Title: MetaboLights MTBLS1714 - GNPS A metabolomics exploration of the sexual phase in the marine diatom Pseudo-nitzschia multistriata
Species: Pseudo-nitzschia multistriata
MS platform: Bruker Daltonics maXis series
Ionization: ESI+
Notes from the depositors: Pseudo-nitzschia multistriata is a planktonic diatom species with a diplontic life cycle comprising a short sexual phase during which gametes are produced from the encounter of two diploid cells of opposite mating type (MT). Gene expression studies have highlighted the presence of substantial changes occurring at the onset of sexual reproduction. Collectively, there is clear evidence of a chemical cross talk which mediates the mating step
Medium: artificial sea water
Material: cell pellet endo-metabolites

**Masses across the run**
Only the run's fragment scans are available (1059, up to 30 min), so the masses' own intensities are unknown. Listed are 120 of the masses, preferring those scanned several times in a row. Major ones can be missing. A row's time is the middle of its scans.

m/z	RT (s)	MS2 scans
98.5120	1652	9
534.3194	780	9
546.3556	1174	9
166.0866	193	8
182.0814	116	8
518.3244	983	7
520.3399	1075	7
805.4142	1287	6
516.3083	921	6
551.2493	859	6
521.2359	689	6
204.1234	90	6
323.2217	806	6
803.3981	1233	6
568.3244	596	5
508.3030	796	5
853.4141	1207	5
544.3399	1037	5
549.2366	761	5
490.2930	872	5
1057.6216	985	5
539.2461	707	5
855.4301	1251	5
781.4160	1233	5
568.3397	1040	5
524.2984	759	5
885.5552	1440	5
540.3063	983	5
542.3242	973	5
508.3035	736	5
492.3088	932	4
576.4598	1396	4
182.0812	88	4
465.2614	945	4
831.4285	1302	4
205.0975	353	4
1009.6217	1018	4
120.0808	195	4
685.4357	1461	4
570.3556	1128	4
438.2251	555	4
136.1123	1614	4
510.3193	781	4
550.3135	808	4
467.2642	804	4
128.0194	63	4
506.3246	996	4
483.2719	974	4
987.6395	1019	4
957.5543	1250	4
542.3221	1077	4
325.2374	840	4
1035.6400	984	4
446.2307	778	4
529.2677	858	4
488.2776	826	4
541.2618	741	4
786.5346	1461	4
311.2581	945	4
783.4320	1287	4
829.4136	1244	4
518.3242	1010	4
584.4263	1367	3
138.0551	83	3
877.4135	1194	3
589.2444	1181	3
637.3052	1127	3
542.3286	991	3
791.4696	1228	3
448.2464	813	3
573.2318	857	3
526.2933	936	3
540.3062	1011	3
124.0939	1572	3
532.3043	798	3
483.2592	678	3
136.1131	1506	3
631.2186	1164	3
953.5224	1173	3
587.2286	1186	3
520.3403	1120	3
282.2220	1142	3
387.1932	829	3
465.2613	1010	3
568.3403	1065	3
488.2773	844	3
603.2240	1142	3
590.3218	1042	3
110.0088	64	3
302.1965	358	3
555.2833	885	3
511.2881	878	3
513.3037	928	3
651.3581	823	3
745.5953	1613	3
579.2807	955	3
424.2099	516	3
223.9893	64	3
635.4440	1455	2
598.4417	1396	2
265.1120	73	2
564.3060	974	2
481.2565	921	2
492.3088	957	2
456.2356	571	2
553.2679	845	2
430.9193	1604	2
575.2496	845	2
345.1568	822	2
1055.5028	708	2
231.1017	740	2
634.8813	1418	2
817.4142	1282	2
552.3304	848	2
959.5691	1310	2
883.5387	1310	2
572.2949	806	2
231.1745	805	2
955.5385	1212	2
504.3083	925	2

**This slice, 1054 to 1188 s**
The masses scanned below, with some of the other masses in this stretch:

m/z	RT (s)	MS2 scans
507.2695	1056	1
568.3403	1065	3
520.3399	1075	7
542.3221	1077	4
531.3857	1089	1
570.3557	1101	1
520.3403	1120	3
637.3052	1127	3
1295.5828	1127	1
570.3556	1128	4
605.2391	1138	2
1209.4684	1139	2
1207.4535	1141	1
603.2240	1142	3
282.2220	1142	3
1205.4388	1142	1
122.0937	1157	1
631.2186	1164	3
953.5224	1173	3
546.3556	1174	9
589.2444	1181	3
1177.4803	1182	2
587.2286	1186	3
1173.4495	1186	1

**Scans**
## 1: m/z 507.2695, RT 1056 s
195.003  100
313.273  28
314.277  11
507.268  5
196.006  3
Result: Probably LPG 16:0, C22H45O9P, as [M+Na]+.

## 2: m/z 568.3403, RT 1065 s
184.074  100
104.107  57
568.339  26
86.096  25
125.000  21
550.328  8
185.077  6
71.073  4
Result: Level 3: LPC 22:6 | C30H50NO7P | [M+H]+. Double-bond position and branching are not determined.

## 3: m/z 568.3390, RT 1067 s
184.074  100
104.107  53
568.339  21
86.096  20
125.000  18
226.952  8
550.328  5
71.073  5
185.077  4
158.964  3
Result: Assigned product ions: 184.074 C5H15NO4P+, 104.107 C5H14NO+, 86.096 C5H12N+. Fragments are those of a lysophosphatidylcholine. Mass fits LPC 22:6, C30H50NO7P, as [M+H]+.

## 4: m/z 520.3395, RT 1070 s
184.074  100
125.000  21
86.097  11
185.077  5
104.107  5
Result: Peaks explained: 184.074 C5H15NO4P+, 125.000 C2H6O4P+. lysophosphatidylcholine; LPC 18:2; C26H50NO7P; [M+H]+.

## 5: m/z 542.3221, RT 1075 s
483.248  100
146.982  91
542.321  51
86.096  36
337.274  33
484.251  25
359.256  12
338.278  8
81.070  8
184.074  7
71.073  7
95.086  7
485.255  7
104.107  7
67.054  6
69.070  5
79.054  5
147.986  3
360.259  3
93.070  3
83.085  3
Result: Comes out with scan 4, and the two masses fit one molecule, C26H50NO7P, as [M+H]+ there and [M+Na]+ here. So this ion is probably C26H50NNaO7P+.

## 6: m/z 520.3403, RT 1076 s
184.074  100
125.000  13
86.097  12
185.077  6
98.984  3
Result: C26H50NO7P, seen as [M+H]+: LPC 18:2. Class: lysophosphatidylcholine.

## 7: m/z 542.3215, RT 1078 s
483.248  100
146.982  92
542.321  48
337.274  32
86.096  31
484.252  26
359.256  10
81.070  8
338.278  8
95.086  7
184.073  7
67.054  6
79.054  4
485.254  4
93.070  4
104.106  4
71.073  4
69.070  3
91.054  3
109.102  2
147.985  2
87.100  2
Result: Elutes with scan 4, and the two masses fit one molecule, C26H50NO7P, as [M+H]+ there and [M+Na]+ here. So this ion is probably C26H50NNaO7P+.

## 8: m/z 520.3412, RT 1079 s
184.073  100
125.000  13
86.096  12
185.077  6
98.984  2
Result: Assigned ions: 184.073 C5H15NO4P+, 125.000 C2H6O4P+, 98.984 H4O4P+, 86.096 C5H12N+. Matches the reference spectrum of LPC 18:2: C26H50NO7P, ion [M+H]+. The chain is known only by its carbons and double bonds. (lysophosphatidylcholine)

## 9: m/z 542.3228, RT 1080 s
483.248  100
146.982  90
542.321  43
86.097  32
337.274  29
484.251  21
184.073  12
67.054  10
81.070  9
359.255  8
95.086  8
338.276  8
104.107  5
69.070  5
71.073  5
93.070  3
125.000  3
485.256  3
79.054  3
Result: Appears at about the same time as scan 4, and together they fit one molecule, C26H50NO7P, as [M+H]+ there and [M+Na]+ here. That would make the ion C26H50NNaO7P+.

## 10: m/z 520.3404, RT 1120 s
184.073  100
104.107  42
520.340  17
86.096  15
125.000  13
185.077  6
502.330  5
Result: [M+H]+ of LPC 18:2, C26H50NO7P (rule-based lipid annotation).

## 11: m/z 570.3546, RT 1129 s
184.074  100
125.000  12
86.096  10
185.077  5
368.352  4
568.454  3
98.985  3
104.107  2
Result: LPC 22:5, C30H52NO7P, [M+H]+; lysophosphatidylcholine by its class-specific fragments.

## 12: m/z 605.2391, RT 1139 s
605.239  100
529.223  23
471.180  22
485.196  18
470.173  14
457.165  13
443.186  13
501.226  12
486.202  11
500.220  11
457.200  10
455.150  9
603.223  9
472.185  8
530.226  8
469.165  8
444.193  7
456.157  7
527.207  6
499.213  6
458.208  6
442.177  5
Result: Precursor loses C6H10O5 to 443.186.

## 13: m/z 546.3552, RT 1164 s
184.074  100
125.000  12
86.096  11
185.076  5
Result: Fragment formulas: 184.074 C5H15NO4P+, 125.000 C2H6O4P+, 86.096 C5H12N+. The ion is C28H53NO7P+. Class: Glycerophospholipids.

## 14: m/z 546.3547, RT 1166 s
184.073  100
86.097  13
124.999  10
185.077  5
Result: Assigned ions: 184.073 C5H15NO4P+, 124.999 C2H6O4P+, 86.097 C5H12N+. The ion is C28H53NO7P+. Class: Glycerophospholipids.

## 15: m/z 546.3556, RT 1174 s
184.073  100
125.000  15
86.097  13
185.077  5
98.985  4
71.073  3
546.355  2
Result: Fragment formulas: 184.073 C5H15NO4P+, 125.000 C2H6O4P+. Likely formula C28H52NO7P ([M+H]+, ion C28H53NO7P+). Class: Glycerophospholipids.

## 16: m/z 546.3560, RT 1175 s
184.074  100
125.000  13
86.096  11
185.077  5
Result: Fragments: 184.074 C5H15NO4P+, 125.000 C2H6O4P+. Probably LPC 20:3, C28H52NO7P, as [M+H]+.

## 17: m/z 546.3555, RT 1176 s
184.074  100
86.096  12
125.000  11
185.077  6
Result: Fragments: 184.074 C5H15NO4P+, 125.000 C2H6O4P+, 86.096 C5H12N+. Probably LPC 20:3, C28H52NO7P, as [M+H]+.

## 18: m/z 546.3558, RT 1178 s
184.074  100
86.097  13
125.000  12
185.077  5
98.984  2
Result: Peaks explained: 184.074 C5H15NO4P+, 86.097 C5H12N+. Probably LPC 20:3, C28H52NO7P, as [M+H]+.

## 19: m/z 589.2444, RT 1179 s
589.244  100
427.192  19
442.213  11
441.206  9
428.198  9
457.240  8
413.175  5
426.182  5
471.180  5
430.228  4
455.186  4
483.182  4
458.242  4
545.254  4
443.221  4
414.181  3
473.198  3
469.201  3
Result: Candidate ion formulas, none certain: C34H37O9+, score 0.67. The first would be C34H36O9 as [M+H]+. Under C34H37O9+: assigned product ions: 457.240 C30H33O4+, 441.206 C29H29O4+, 427.192 C28H27O4+. Precursor loses CO2 to 545.254, C6H10O5 to 427.192.

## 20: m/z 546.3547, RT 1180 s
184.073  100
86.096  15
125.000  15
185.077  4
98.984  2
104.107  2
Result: Peaks explained: 184.073 C5H15NO4P+, 86.096 C5H12N+. Lipid: LPC 20:3 (C28H52NO7P, [M+H]+). The chain is known only by its carbons and double bonds.

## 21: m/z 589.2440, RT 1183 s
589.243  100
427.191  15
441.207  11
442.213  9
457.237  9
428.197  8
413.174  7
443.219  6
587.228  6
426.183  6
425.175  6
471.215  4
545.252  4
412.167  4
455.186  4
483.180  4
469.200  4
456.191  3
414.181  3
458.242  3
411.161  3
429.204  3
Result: Precursor loses CO2 to 545.252, C6H10O5 to 427.191.

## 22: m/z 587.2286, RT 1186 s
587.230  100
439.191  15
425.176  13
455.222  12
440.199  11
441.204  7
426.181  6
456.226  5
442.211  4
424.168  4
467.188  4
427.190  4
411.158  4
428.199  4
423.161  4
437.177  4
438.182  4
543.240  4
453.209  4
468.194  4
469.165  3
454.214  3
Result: Precursor loses CO2 to 543.240, C6H10O5 to 425.176.

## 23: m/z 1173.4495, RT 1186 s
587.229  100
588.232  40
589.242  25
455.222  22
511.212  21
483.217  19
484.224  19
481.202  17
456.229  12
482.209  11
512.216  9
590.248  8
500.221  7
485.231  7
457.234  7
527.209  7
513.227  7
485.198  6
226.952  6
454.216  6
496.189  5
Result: Tentative composition C70H61N8O10+. Much of the strong signal is not assigned to this ion.

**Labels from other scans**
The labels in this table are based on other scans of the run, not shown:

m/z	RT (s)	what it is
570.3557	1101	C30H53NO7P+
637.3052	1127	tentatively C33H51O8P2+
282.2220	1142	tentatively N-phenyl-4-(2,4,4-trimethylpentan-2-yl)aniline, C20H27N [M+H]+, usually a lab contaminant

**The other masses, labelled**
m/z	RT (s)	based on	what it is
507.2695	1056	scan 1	likely LPG 16:0, C22H45O9P [M+Na]+
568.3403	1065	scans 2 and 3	LPC 22:6, C30H50NO7P [M+H]+
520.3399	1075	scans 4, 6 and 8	LPC 18:2, C26H50NO7P [M+H]+
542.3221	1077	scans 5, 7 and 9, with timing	probably [M+Na]+ of the molecule that gives 520.3399 (LPC 18:2)
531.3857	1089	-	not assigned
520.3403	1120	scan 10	LPC 18:2, C26H50NO7P [M+H]+
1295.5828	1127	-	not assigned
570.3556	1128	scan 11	LPC 22:5, C30H52NO7P [M+H]+
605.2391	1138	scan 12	not assigned
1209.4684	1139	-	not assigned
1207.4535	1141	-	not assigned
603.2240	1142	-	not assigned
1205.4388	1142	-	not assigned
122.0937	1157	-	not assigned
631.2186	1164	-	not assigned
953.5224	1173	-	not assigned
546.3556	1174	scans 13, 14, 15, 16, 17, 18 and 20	likely LPC 20:3, C28H52NO7P [M+H]+
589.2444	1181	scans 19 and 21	not assigned
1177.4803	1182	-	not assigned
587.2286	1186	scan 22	not assigned
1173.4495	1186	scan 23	tentatively C70H61N8O10+ (the spectrum may be mixed)

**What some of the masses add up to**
- At 1075 s, 2 masses probably come from one molecule, LPC 18:2 (C26H50NO7P): 520.3399 [M+H]+ and 542.3221 [M+Na]+.